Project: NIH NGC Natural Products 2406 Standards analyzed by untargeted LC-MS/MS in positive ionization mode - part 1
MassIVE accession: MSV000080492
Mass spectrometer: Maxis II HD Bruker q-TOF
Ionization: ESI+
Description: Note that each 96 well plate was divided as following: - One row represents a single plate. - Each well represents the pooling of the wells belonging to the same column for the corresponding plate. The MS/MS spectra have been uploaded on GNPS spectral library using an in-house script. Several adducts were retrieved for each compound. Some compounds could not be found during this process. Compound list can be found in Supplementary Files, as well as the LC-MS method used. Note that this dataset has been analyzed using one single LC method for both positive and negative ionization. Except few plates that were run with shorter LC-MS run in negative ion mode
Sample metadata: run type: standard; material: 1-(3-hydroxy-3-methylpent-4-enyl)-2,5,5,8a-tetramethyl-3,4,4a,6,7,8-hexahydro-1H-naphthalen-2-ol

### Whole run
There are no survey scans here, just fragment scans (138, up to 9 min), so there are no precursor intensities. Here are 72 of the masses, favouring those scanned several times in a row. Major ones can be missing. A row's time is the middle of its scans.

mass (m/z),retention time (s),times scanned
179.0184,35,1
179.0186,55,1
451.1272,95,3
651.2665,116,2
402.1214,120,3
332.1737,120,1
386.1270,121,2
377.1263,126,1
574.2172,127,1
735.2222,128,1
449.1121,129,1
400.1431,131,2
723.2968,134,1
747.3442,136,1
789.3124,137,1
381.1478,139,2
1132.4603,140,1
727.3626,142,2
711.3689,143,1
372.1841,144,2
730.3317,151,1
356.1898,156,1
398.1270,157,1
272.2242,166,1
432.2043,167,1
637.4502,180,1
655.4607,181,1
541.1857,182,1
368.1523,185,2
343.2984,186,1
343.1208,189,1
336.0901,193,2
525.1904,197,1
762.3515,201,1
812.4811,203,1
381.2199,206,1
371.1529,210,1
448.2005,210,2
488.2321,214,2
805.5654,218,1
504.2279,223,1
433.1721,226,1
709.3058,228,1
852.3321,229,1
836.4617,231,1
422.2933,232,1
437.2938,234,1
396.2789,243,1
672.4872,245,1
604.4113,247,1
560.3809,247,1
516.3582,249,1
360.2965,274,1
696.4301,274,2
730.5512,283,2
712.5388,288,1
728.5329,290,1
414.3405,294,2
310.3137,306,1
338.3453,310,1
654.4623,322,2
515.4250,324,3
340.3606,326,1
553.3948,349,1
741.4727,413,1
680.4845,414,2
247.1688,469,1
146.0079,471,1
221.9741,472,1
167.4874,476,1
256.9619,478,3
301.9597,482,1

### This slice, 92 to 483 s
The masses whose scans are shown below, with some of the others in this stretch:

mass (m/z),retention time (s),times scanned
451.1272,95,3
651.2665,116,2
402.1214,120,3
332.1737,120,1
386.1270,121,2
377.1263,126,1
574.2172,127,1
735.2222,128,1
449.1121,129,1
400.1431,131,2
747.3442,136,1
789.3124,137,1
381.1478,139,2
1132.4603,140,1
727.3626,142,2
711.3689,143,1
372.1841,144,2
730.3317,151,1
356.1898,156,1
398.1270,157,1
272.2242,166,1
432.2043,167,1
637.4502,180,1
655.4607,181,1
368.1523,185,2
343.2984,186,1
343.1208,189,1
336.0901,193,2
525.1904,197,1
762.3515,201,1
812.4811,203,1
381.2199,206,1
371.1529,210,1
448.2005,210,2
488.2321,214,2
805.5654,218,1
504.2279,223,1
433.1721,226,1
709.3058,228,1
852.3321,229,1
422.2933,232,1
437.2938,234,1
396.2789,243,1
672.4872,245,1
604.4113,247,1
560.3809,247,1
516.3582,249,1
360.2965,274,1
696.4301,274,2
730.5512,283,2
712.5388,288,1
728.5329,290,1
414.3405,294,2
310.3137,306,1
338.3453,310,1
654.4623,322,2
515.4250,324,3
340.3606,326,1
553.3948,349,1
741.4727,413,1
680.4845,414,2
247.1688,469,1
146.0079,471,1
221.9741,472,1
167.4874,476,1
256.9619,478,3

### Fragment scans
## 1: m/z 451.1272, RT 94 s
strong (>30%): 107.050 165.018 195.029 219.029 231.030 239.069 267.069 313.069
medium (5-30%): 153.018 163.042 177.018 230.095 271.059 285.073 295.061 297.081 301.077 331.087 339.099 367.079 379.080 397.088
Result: Likely O=C1c2c(cc(O)c(C3OC(CO)C(O)C(O)C3O)c2O)OC(c2ccc(O)cc2)C1O or a close isomer (C21H22O11, [M+H]+). Confidence 0.88. Class: Flavonoids.
Annotated peaks: 107.050 C7H7O+; 153.018 C7H5O4+; 165.018 C8H5O4+; 177.018 C9H5O4+; 195.029 C9H7O5+; 219.029 C11H7O5+; 231.030 C12H7O5+; 239.069 C15H11O3+; 267.069 C9H15O9+; 271.059 C15H11O5+; 285.073 C16H13O5+; 297.081 C10H17O10+; 301.077 C9H17O11+; 313.069 C17H13O6+; 367.079 C20H15O7+; 379.080 C21H15O7+; 397.088 C21H17O8+
Possible structures for C21H22O11 [M+H]+ (probability): 32% O=C1c2c(cc(O)c(C3OC(CO)C(O)C(O)C3O)c2O)OC(c2ccc(O)cc2)C1O; 4% O=C1c2c(O)cc(O)c(C3OC(CO)C(O)C(O)C3O)c2OC(c2ccc(O)cc2)C1O; 64% none of these

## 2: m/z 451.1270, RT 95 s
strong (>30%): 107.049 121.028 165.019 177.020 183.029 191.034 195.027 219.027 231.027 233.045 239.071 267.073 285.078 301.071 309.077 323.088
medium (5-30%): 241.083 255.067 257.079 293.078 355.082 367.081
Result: Likely O=C1c2c(cc(O)c(C3OC(CO)C(O)C(O)C3O)c2O)OC(c2ccc(O)cc2)C1O or a close isomer (C21H22O11, [M+H]+). Confidence 0.86. Class: Flavonoids.
Annotated peaks: 107.049 C7H7O+; 121.028 C7H5O2+; 165.019 C8H5O4+; 177.020 C9H5O4+; 183.029 C8H7O5+; 191.034 C10H7O4+; 195.027 C9H7O5+; 219.027 C11H7O5+; 231.027 C12H7O5+; 233.045 C12H9O5+; 239.071 C15H11O3+; 241.083 C15H13O3+; 255.067 C15H11O4+; 257.079 C15H13O4+; 267.073 C9H15O9+; 285.078 C16H13O5+; 293.078 C18H13O4+; 301.071 C16H13O6+; 309.077 C18H13O5+; 323.088 C19H15O5+; 355.082 C19H15O7+; 367.081 C20H15O7+
Possible structures for C21H22O11 [M+H]+ (probability): 20% O=C1c2c(cc(O)c(C3OC(CO)C(O)C(O)C3O)c2O)OC(c2ccc(O)cc2)C1O; 80% none of these

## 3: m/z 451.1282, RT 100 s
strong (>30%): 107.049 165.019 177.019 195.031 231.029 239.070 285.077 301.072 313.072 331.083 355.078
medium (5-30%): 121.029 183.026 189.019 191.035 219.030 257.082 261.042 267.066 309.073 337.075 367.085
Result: Best ion formula, uncertain: C21H23O11+. Confidence 0.54.
Annotated peaks: 107.049 C7H7O+; 121.029 C7H5O2+; 165.019 C8H5O4+; 177.019 C9H5O4+; 191.035 C10H7O4+; 195.031 C9H7O5+; 219.030 C11H7O5+; 231.029 C12H7O5+; 239.070 C15H11O3+; 257.082 C15H13O4+; 261.042 C13H9O6+; 267.066 C16H11O4+; 285.077 C16H13O5+; 301.072 C16H13O6+; 309.073 C18H13O5+; 313.072 C17H13O6+; 331.083 C17H15O7+; 337.075 C12H17O11+; 355.078 C19H15O7+; 367.085 C20H15O7+
Possible structures for C21H22O11 [M+H]+ (probability): 15% O=C1c2c(cc(O)c(C3OC(CO)C(O)C(O)C3O)c2O)OC(c2ccc(O)cc2)C1O; 85% none of these

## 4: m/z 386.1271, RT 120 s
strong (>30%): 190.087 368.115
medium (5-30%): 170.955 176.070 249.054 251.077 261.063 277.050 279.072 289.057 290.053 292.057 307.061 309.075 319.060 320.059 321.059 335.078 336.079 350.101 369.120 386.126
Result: Ion C20H20NO7+, likely [M+H]+ of C20H19NO7; structure open. Confidence 0.94.
Annotated peaks: 176.070 C10H10NO2+; 190.087 C11H12NO2+; 249.054 C16H9O3+; 277.050 C17H9O4+; 307.061 C18H11O5+; 309.075 C18H13O5+; 319.060 C19H11O5+; 320.059 C18H10NO5+; 350.101 C20H16NO5+; 368.115 C20H18NO6+; 386.126 C20H20NO7+ precursor
Possible structures for C20H19NO7 [M+H]+ (probability): 43% CN1CCc2cc3c(cc2C1C(O)c1ccc2c(c1C(=O)O)OCO2)OCO3; 4% CN1CCc2cc3c(cc2C1Cc1c(O)cc2c(c1C(=O)O)OCO2)OCO3 (in silico); 53% none of these

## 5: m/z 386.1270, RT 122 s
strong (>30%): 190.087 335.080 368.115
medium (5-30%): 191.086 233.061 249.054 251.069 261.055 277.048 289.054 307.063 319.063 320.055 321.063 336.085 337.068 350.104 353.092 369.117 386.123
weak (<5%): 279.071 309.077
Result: Ion C20H20NO7+, likely [M+H]+ of C20H19NO7; structure open. Confidence 0.97.
Annotated peaks: 190.087 C11H12NO2+; 191.086 C15H11+; 233.061 C16H9O2+; 249.054 C16H9O3+; 251.069 C16H11O3+; 261.055 C17H9O3+; 277.048 C17H9O4+; 307.063 C18H11O5+; 309.077 C18H13O5+; 319.063 C19H11O5+; 320.055 C18H10NO5+; 337.068 C19H13O6+; 350.104 C20H16NO5+; 368.115 C20H18NO6+; 386.123 C20H20NO7+ precursor
Possible structures for C20H19NO7 [M+H]+ (probability): 43% CN1CCc2cc3c(cc2C1C(O)c1ccc2c(c1C(=O)O)OCO2)OCO3; 4% CN1CCc2cc3c(cc2C1Cc1c(O)cc2c(c1C(=O)O)OCO2)OCO3 (in silico); 53% none of these

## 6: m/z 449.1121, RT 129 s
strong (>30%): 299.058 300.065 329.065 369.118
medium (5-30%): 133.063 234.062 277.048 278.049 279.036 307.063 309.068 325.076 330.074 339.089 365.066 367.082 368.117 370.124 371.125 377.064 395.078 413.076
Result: Best ion formula, uncertain: C21H21O11+. Confidence 0.85.
Annotated peaks: 133.063 C9H9O+; 279.036 C9H11O10+; 329.065 C17H13O7+; 365.066 C20H13O7+; 367.082 C20H15O7+; 377.064 C21H13O7+; 395.078 C21H15O8+

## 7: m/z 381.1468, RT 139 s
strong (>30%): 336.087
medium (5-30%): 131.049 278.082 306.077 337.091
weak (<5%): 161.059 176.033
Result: [M+H]+ of C21H20N2O5; best candidate, uncertain: CN(C)CCc1cc2c(cc1C=C1N=C(O)c3c1ccc1c3OCO1)OCO2. Confidence 0.53. Class: Isoindoles and derivatives.
Annotated peaks: 131.049 C9H7O+; 161.059 C10H9O2+; 176.033 C9H6NO3+; 278.082 C17H12NO3+; 306.077 C18H12NO4+; 336.087 C19H14NO5+
Possible structures for C21H20N2O5 [M+H]+ (probability): 53% CN(C)CCc1cc2c(cc1C=C1N=C(O)c3c1ccc1c3OCO1)OCO2; 47% none of these

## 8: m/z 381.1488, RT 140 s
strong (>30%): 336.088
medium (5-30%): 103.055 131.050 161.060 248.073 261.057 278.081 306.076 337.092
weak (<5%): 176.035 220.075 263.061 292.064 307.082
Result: [M+H]+ of C21H20N2O5; best candidate, uncertain: CN(C)CCc1cc2c(cc1C=C1N=C(O)c3c1ccc1c3OCO1)OCO2. Confidence 0.53. Class: Isoindoles and derivatives.
Annotated peaks: 103.055 C8H7+; 131.050 C9H7O+; 161.060 C10H9O2+; 176.035 C9H6NO3+; 220.075 C15H10NO+; 248.073 C16H10NO2+; 261.057 C17H9O3+; 278.081 C17H12NO3+; 306.076 C18H12NO4+; 336.088 C19H14NO5+
Possible structures for C21H20N2O5 [M+H]+ (probability): 53% CN(C)CCc1cc2c(cc1C=C1N=C(O)c3c1ccc1c3OCO1)OCO2; 47% none of these

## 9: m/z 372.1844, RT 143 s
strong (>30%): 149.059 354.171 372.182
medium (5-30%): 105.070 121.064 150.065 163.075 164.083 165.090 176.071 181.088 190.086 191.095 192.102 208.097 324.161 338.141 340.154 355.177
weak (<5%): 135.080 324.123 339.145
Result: [M+H]+ of C21H25NO5; best candidate, uncertain: Corynoxidine, COc1cc2c(cc1OC)C1Cc3ccc(OC)c(OC)c3C[N+]1([O-])CC2. Confidence 0.68. Class: Protoberberine alkaloids and derivatives.
Annotated peaks: 105.070 C8H9+; 121.064 C8H9O+; 135.080 C9H11O+; 149.059 C9H9O2+; 163.075 C10H11O2+; 165.090 C10H13O2+; 176.071 C10H10NO2+; 190.086 C11H12NO2+; 192.102 C11H14NO2+; 208.097 C11H14NO3+; 324.123 C19H18NO4+; 324.161 C20H22NO3+; 338.141 C20H20NO4+; 340.154 C20H22NO4+; 354.171 C21H24NO4+; 372.182 C21H26NO5+ precursor
Possible structures for C21H25NO5 [M+H]+ (probability): 68% Corynoxidine, COc1cc2c(cc1OC)C1Cc3ccc(OC)c(OC)c3C[N+]1([O-])CC2; 4% Xylopinine N-oxide, COc1cc2c(cc1OC)C[N+]1([O-])CCc3cc(OC)c(OC)cc3C1C2; 28% none of these

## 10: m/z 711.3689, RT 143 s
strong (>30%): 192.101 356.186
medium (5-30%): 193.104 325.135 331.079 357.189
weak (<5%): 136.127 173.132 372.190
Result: Composition C42H51N2O8+; not identified further. Confidence 0.98. Class: Protoberberine alkaloids and derivatives.
Annotated peaks: 173.132 C13H17+; 192.101 C11H14NO2+; 325.135 C22H17N2O+; 356.186 C21H26NO4+

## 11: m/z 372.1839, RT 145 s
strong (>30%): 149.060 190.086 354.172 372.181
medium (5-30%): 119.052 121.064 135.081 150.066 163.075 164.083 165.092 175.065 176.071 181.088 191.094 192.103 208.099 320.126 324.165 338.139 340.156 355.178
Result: [M+H]+ of C21H25NO5; best candidate, uncertain: Corynoxidine, COc1cc2c(cc1OC)C1Cc3ccc(OC)c(OC)c3C[N+]1([O-])CC2. Confidence 0.67. Class: Protoberberine alkaloids and derivatives.
Annotated peaks: 121.064 C8H9O+; 135.081 C9H11O+; 149.060 C9H9O2+; 163.075 C10H11O2+; 165.092 C10H13O2+; 176.071 C10H10NO2+; 181.088 C10H13O3+; 190.086 C11H12NO2+; 192.103 C11H14NO2+; 208.099 C11H14NO3+; 320.126 C20H18NO3+; 338.139 C20H20NO4+; 340.156 C20H22NO4+; 354.172 C21H24NO4+; 372.181 C21H26NO5+ precursor
Possible structures for C21H25NO5 [M+H]+ (probability): 67% Corynoxidine, COc1cc2c(cc1OC)C1Cc3ccc(OC)c(OC)c3C[N+]1([O-])CC2; 4% Xylopinine N-oxide, COc1cc2c(cc1OC)C[N+]1([O-])CCc3cc(OC)c(OC)cc3C1C2; 29% none of these

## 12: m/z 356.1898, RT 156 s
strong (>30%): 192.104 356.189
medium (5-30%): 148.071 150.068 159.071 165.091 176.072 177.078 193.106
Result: Composition C21H26NO4+; not identified further. Confidence 1.00. Class: Protoberberine alkaloids and derivatives.
Annotated peaks: 165.091 C10H13O2+; 176.072 C10H10NO2+; 192.104 C11H14NO2+; 356.189 C21H26NO4+ precursor

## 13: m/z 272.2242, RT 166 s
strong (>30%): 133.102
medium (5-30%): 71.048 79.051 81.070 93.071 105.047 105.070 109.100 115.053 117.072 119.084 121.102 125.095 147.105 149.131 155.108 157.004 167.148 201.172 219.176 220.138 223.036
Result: Best ion formula, uncertain: C15H30NO3+. Confidence 0.80.
Annotated peaks: 71.048 C4H7O+; 81.070 C6H9+; 93.071 C7H9+; 105.070 C8H9+; 109.100 C8H13+; 115.053 C9H7+; 117.072 C9H9+; 121.102 C9H13+; 125.095 C8H13O+; 133.102 C10H13+; 149.131 C11H17+; 155.108 C9H15O2+; 219.176 C15H23O+

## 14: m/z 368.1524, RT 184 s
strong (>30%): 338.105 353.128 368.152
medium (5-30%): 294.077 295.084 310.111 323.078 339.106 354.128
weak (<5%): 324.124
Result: Tentatively Oxypalmatine, COc1cc2c(cc1OC)-c1cc3ccc(OC)c(OC)c3c(=O)n1CC2 or a related isomer (C21H21NO5, [M+H]+). Confidence 0.57.
Annotated peaks: 294.077 C17H12NO4+; 310.111 C18H16NO4+; 324.124 C19H18NO4+; 338.105 C19H16NO5+; 368.152 C21H22NO5+ precursor
Possible structures (probability): 45% Oxypalmatine, COc1cc2c(cc1OC)-c1cc3ccc(OC)c(OC)c3c(=O)n1CC2 as [M+H]+; 3% COc1cc2c(cc1O)CC[n+]1cc3c(OC)c(OC)ccc3c(OC)c1-2 as [M]+; 52% none of these

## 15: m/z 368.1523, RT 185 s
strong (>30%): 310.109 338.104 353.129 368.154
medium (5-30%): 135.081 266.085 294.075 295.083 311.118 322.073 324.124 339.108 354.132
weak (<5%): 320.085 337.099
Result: Tentatively Oxypalmatine, COc1cc2c(cc1OC)-c1cc3ccc(OC)c(OC)c3c(=O)n1CC2 or a related isomer (C21H21NO5, [M+H]+). Confidence 0.56.
Annotated peaks: 135.081 C9H11O+; 294.075 C17H12NO4+; 310.109 C18H16NO4+; 324.124 C19H18NO4+; 338.104 C19H16NO5+; 368.154 C21H22NO5+ precursor
Possible structures (probability): 44% Oxypalmatine, COc1cc2c(cc1OC)-c1cc3ccc(OC)c(OC)c3c(=O)n1CC2 as [M+H]+; 3% COc1cc2c(cc1O)CC[n+]1cc3c(OC)c(OC)ccc3c(OC)c1-2 as [M]+; 53% none of these

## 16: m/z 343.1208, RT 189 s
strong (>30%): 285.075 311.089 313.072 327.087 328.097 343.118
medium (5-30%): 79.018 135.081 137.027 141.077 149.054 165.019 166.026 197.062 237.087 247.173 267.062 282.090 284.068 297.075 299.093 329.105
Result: Ion C19H19O6+, likely [M+H]+ of C19H18O6; structure open. Confidence 1.00.
Annotated peaks: 79.018 C5H3O+; 135.081 C9H11O+; 165.019 C8H5O4+; 197.062 C13H9O2+; 285.075 C16H13O5+; 297.075 C17H13O5+; 299.093 C17H15O5+; 311.089 C18H15O5+; 313.072 C17H13O6+; 327.087 C18H15O6+; 329.105 C18H17O6+; 343.118 C19H19O6+ precursor
Possible structures for C19H18O6 [M+H]+ (probability): 30% zapotin, COc1cccc(OC)c1-c1cc(=O)c2c(OC)c(OC)ccc2o1; 4% 2-(2,6-dimethoxyphenyl)-7,8-dimethoxy-4H-chromen-4-one, COc1cccc(OC)c1-c1cc(=O)c2ccc(OC)c(OC)c2o1; 66% none of these

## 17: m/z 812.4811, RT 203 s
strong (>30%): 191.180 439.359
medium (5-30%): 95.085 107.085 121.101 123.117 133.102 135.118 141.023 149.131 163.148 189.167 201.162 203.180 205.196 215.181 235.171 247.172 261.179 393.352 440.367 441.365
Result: Ion C42H70NO14+, likely [M+NH4]+ of C42H66O14; structure open. Confidence 0.95. Class: Prenol lipids.
Annotated peaks: 95.085 C7H11+; 107.085 C8H11+; 121.101 C9H13+; 123.117 C9H15+; 133.102 C10H13+; 135.118 C10H15+; 149.131 C11H17+; 163.148 C12H19+; 191.180 C14H23+; 201.162 C15H21+; 203.180 C15H23+; 205.196 C15H25+; 215.181 C16H23+; 235.171 C15H23O2+; 247.172 C16H23O2+; 393.352 C29H45+; 439.359 C30H47O2+
Possible structures for C42H66O14 [M+NH4]+ (probability): 7% Calendulaglycoside E, CC1(C)CCC2(C(=O)O)CCC3(C)C(=CCC4C5(C)CCC(OC6OC(C(=O)O)C(OC7OC(CO)C(O)C(O)C7O)C(O)C6O)C(C)(C)C5CCC43C)C2C1; 4% CC1(C)CCC2(C(=O)O)CCC3(C)C(=CCC4C5(C)CCC(OC6OC(CO)C(O)C(O)C6OC6OC(C(=O)O)C(O)C(O)C6O)C(C)(C)C5CCC43C)C2C1; 89% none of these

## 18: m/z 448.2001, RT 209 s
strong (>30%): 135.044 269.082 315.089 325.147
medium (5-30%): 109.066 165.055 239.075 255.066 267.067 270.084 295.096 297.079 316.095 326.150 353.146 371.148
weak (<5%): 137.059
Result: Composition C23H30NO8+; not identified further. Confidence 0.98. Class: Benzene and substituted derivatives.
Annotated peaks: 109.066 C7H9O+; 135.044 C8H7O2+; 137.059 C8H9O2+; 165.055 C9H9O3+; 239.075 C8H15O8+; 255.066 C15H11O4+; 269.082 C16H13O4+; 325.147 C20H21O4+; 371.148 C21H23O6+

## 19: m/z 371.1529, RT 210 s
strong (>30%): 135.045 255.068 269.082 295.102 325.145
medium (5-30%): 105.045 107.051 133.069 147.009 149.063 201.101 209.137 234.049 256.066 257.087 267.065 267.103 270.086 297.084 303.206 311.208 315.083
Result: Tentatively COc1cc(C2CC(=O)c3c(O)cc(O)cc3O2)cc(CC=C(C)C)c1O or a related isomer (C21H22O6, [M+H]+). This scan alone may not settle the call. Confidence 0.69.
Annotated peaks: 135.045 C8H7O2+; 255.068 C15H11O4+; 267.065 C16H11O4+; 267.103 C17H15O3+; 269.082 C16H13O4+; 325.145 C20H21O4+
Possible structures for C21H22O6 [M+H]+ (probability): 31% COc1cc(C2CC(=O)c3c(O)cc(O)cc3O2)cc(CC=C(C)C)c1O; 13% SBMET, COc1c(O)cc(C2CC(=O)c3c(O)cc(O)cc3O2)cc1CC=C(C)C; 56% none of these

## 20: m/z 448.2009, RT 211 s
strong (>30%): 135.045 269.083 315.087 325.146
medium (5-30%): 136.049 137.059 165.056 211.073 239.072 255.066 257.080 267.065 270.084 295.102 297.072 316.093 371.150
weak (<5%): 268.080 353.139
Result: Ion C23H30NO8+, likely [M+NH4]+ of C23H26O8; structure open. Confidence 0.96. Class: Benzene and substituted derivatives.
Annotated peaks: 135.045 C8H7O2+; 137.059 C8H9O2+; 165.056 C9H9O3+; 239.072 C15H11O3+; 255.066 C15H11O4+; 257.080 C15H13O4+; 268.080 C12H14NO6+; 269.083 C16H13O4+; 315.087 C17H15O6+; 325.146 C20H21O4+; 353.139 C21H21O5+; 371.150 C21H23O6+
Possible structures for C23H26O8 [M+NH4]+ (probability): 18% Tenellic acid C, COc1c(C(CC(C)C)OC(C)=O)ccc(Oc2c(O)cc(C)cc2C=O)c1C(=O)O; 82% none of these

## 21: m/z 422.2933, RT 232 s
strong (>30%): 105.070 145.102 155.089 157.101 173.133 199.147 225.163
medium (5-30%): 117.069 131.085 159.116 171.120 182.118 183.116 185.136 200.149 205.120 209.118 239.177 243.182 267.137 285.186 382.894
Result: Ion C24H40NO5+, likely [M+NH4]+ of C24H36O5; structure open. Confidence 0.82.
Annotated peaks: 105.070 C8H9+; 117.069 C9H9+; 131.085 C10H11+; 145.102 C11H13+; 157.101 C12H13+; 159.116 C12H15+; 173.133 C13H17+; 182.118 C10H16NO2+; 183.116 C14H15+; 199.147 C15H19+; 205.120 C13H17O2+; 209.118 C12H17O3+; 225.163 C17H21+
Possible structures for C24H36O5 [M+NH4]+ (probability): 19% CC(C)CC(=O)OC1CC(C)C=C2C=CC(C)C(CCC3CC(O)CC(=O)O3)C21; 18% CCCCC(=O)OC1CC(C)C=C2C=CC(C)C(CCC3CC(O)CC(=O)O3)C21; 15% lovastatin, CCC(C)C(=O)OC1CC(C)C=C2C=CC(C)C(CCC3CC(O)CC(=O)O3)C21; 10% CC1C=C2C=CC(C)C(CCC3CC(O)CC(=O)O3)C2C(OC(=O)C(C)(C)C)C1; 38% none of these

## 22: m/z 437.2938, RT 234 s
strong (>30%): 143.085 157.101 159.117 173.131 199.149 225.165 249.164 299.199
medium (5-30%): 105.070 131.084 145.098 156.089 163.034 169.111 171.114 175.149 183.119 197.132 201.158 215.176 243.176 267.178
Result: [M+H]+ of C25H40O6; best candidate, uncertain: Simvastatin acid, CCC(C)(C)C(=O)OC1CC(C)C=C2C=CC(C)C(CCC(O)CC(O)CC(=O)O)C21. Confidence 0.58.
Annotated peaks: 105.070 C8H9+; 131.084 C10H11+; 143.085 C11H11+; 157.101 C12H13+; 159.117 C12H15+; 173.131 C13H17+; 175.149 C13H19+; 197.132 C15H17+; 199.149 C15H19+; 225.165 C17H21+; 243.176 C17H23O+; 267.178 C12H27O6+
Possible structures for C25H40O6 [M+H]+ (probability): 58% Simvastatin acid, CCC(C)(C)C(=O)OC1CC(C)C=C2C=CC(C)C(CCC(O)CC(O)CC(=O)O)C21; 7% CCC(C)C(=O)OC1CC(C)C=C2C=CC(C)C(CCC(O)CC(O)CC(=O)OC)C21; 5% CCC(C)(C)C(=O)OC1(CCC(O)CC(O)CC(=O)O)C(C)C=CC2=CC(C)CCC21; 30% none of these

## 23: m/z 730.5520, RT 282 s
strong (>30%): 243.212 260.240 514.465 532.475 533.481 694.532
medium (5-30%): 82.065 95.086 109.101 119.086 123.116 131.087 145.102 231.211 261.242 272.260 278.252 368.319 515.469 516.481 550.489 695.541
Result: Probably HexCer 34:2;O4, C40H75NO10, as [M+H]+. Confidence 0.79.
Annotated peaks: 82.065 C5H8N+; 95.086 C7H11+; 109.101 C8H13+; 119.086 C9H11+; 123.116 C9H15+; 131.087 C10H11+; 145.102 C11H13+; 231.211 C17H27+; 243.212 C18H27+; 260.240 C18H30N+; 272.260 C16H34NO2+; 368.319 C22H42NO3+; 516.481 C34H62NO2+; 532.475 C34H62NO3+; 550.489 C34H64NO4+; 694.532 C40H72NO8+

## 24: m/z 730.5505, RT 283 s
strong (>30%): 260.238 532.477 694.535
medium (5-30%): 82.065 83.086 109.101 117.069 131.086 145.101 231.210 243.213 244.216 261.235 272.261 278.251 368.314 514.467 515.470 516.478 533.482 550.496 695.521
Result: Probably HexCer 34:2;O4, C40H75NO10, as [M+H]+. Confidence 0.80.
Annotated peaks: 82.065 C5H8N+; 83.086 C6H11+; 109.101 C8H13+; 117.069 C9H9+; 131.086 C10H11+; 145.101 C11H13+; 231.210 C17H27+; 243.213 C18H27+; 260.238 C18H30N+; 272.261 C16H34NO2+; 368.314 C22H42NO3+; 516.478 C34H62NO2+; 532.477 C34H62NO3+; 550.496 C38H64NO+

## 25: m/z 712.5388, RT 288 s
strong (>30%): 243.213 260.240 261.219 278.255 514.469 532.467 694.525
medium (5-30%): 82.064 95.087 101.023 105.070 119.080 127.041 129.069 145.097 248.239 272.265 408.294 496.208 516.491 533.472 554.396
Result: Appears at about the same time as scan 23, and the two masses fit one molecule, C40H75NO10, as [M+H]+ there and [M+H-H2O]+ here. So this ion is probably C40H74NO9+.
Annotated peaks: 82.064 C5H8N+; 95.087 C7H11+; 101.023 C4H5O3+; 105.070 C8H9+; 127.041 C6H7O3+; 129.069 C10H9+; 243.213 C18H27+; 248.239 C17H30N+; 261.219 C18H29O+; 408.294 C20H42NO7+; 532.467 C34H62NO3+; 694.525 C40H72NO8+

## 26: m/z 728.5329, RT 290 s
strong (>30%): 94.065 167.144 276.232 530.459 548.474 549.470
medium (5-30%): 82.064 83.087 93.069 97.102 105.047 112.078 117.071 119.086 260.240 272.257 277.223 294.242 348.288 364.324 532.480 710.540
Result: Tentatively the lipid HexCer 34:3;O4 (C40H73NO10, [M+H]+). Confidence 0.56.
Annotated peaks: 82.064 C5H8N+; 83.087 C6H11+; 93.069 C7H9+; 94.065 C6H8N+; 97.102 C7H13+; 117.071 C9H9+; 119.086 C9H11+; 167.144 C11H19O+; 260.240 C18H30N+; 272.257 C16H34NO2+; 276.232 C18H30NO+; 294.242 C18H32NO2+; 348.288 C22H38NO2+; 364.324 C23H42NO2+; 530.459 C34H60NO3+; 548.474 C34H62NO4+

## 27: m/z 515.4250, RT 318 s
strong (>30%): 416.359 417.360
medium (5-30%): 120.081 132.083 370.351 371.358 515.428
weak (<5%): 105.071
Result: Best ion formula, uncertain: C32H55N2O3+. Much of the strong signal is not assigned to this ion.

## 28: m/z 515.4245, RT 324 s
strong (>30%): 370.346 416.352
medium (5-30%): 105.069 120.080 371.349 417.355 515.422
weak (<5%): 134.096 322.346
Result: Best ion formula, uncertain: C32H55N2O3+. Confidence 0.69.
Annotated peaks: 105.069 C8H9+; 120.080 C8H10N+; 134.096 C9H12N+; 322.346 C22H44N+; 370.346 C26H44N+; 416.352 C27H46NO2+; 515.422 C32H55N2O3+ precursor
Possible structures for C32H54N2O3 [M+H]+ (probability): 6% CCCCCCCCC=CCCCCCCCCN(C(=O)C(N)C(C)C)C(Cc1ccccc1)C(=O)O (in silico); 4% CCCCCCCCC=CCCCCCCCCNC(Cc1ccccc1)C(=O)NC(C(=O)O)C(C)C (in silico); 90% none of these

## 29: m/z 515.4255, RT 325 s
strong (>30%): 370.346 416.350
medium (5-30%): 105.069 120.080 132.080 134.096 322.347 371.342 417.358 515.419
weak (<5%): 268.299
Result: Best ion formula, uncertain: C32H55N2O3+. Confidence 0.69.
Annotated peaks: 105.069 C8H9+; 120.080 C8H10N+; 132.080 C9H10N+; 134.096 C9H12N+; 268.299 C18H38N+; 322.347 C22H44N+; 370.346 C26H44N+; 371.342 C25H43N2+; 416.350 C27H46NO2+; 515.419 C32H55N2O3+ precursor
Possible structures for C32H54N2O3 [M+H]+ (probability): 6% CCCCCCCCC=CCCCCCCCCN(C(=O)C(N)C(C)C)C(Cc1ccccc1)C(=O)O (in silico); 4% CCCCCCCCC=CCCCCCCCCNC(Cc1ccccc1)C(=O)NC(C(=O)O)C(C)C (in silico); 90% none of these

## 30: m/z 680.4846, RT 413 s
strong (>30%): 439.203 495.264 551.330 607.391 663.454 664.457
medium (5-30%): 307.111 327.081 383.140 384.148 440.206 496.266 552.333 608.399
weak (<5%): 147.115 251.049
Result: Composition C42H67NO4P+; not identified further. Confidence 0.94. Class: Organic phosphoric acids and derivatives.
Annotated peaks: 147.115 C11H15+; 383.140 C22H24O4P+; 439.203 C26H32O4P+; 495.264 C30H40O4P+; 551.330 C34H48O4P+; 607.391 C38H56O4P+; 663.454 C42H64O4P+

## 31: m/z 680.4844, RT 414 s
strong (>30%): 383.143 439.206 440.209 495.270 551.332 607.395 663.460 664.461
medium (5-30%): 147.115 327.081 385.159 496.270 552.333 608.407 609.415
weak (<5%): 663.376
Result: [M+NH4]+ of C42H63O4P, probably Tris(2,4-di-tert-butylphenyl)phosphate, CC(C)(C)c1ccc(OP(=O)(Oc2ccc(C(C)(C)C)cc2C(C)(C)C)Oc2ccc(C(C)(C)C)cc2C(C)(C)C)c(C(C)(C)C)c1. Confidence 0.83. Class: Organic phosphoric acids and derivatives.
Annotated peaks: 147.115 C11H15+; 383.143 C22H24O4P+; 385.159 C22H26O4P+; 439.206 C26H32O4P+; 495.270 C30H40O4P+; 551.332 C34H48O4P+; 607.395 C38H56O4P+; 663.460 C42H64O4P+
Possible structures for C42H63O4P [M+NH4]+ (probability): 83% Tris(2,4-di-tert-butylphenyl)phosphate, CC(C)(C)c1ccc(OP(=O)(Oc2ccc(C(C)(C)C)cc2C(C)(C)C)Oc2ccc(C(C)(C)C)cc2C(C)(C)C)c(C(C)(C)C)c1; 17% none of these

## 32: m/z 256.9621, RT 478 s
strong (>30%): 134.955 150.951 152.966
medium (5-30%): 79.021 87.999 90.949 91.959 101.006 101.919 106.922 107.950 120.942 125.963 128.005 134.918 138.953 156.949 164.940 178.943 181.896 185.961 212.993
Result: Likely inorganic or metal-containing ion. Confidence 0.80.

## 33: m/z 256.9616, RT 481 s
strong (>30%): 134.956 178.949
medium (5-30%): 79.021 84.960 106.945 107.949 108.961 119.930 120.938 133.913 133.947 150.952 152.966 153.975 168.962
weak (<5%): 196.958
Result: Likely inorganic or metal-containing ion. Confidence 0.80.

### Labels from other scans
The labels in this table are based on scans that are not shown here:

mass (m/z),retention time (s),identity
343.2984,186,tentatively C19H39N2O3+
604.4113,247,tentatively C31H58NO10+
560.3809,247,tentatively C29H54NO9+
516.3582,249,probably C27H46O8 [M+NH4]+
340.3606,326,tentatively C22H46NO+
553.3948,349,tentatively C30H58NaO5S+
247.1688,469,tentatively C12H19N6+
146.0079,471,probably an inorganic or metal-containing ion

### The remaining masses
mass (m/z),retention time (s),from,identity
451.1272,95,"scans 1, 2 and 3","likely O=C1c2c(cc(O)c(C3OC(CO)C(O)C(O)C3O)c2O)OC(c2ccc(O)cc2)C1O or an isomer, C21H22O11 [M+H]+"
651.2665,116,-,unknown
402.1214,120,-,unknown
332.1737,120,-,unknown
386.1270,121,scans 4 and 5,probably C20H19NO7 [M+H]+
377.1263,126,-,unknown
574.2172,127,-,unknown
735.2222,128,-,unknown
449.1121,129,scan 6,tentatively C21H21O11+
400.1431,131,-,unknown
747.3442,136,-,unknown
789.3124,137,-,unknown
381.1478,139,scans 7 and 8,"tentatively CN(C)CCc1cc2c(cc1C=C1N=C(O)c3c1ccc1c3OCO1)OCO2, C21H20N2O5 [M+H]+"
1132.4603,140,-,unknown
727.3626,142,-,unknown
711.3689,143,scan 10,C42H51N2O8+
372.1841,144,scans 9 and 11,"tentatively Corynoxidine, C21H25NO5 [M+H]+"
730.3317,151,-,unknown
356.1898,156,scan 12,C21H26NO4+
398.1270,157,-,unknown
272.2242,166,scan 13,tentatively C15H30NO3+
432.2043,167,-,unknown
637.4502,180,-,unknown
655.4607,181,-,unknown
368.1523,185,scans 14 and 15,"tentatively Oxypalmatine or an isomer, C21H21NO5 [M+H]+"
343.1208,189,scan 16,probably C19H18O6 [M+H]+
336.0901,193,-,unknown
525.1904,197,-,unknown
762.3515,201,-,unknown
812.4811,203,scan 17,probably C42H66O14 [M+NH4]+
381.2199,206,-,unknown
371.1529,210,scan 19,"tentatively COc1cc(C2CC(=O)c3c(O)cc(O)cc3O2)cc(CC=C(C)C)c1O or an isomer, C21H22O6 [M+H]+"
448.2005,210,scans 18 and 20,probably C23H26O8 [M+NH4]+
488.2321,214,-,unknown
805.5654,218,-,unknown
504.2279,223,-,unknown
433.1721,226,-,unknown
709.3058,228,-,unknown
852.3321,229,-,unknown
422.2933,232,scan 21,probably C24H36O5 [M+NH4]+
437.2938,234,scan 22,"tentatively Simvastatin acid, C25H40O6 [M+H]+"
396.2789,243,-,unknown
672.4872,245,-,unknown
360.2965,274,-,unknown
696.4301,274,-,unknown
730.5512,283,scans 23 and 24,"likely HexCer 34:2;O4, C40H75NO10 [M+H]+"
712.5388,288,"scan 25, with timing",probably [M+H-H2O]+ of the molecule that gives 730.5512 (likely HexCer 34:2;O4)
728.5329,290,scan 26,"tentatively HexCer 34:3;O4, C40H73NO10 [M+H]+"
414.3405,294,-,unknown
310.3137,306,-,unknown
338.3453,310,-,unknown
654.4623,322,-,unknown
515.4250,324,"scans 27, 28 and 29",tentatively C32H55N2O3+ (the spectrum may be mixed)
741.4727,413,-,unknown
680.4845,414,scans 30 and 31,"likely Tris(2,4-di-tert-butylphenyl)phosphate, C42H63O4P [M+NH4]+, usually a lab contaminant"
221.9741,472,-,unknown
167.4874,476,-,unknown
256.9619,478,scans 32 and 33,probably an inorganic or metal-containing ion

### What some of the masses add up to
- At 283 s, 2 masses probably come from one molecule, likely HexCer 34:2;O4 (C40H75NO10): 730.5512 [M+H]+ and 712.5388 [M+H-H2O]+.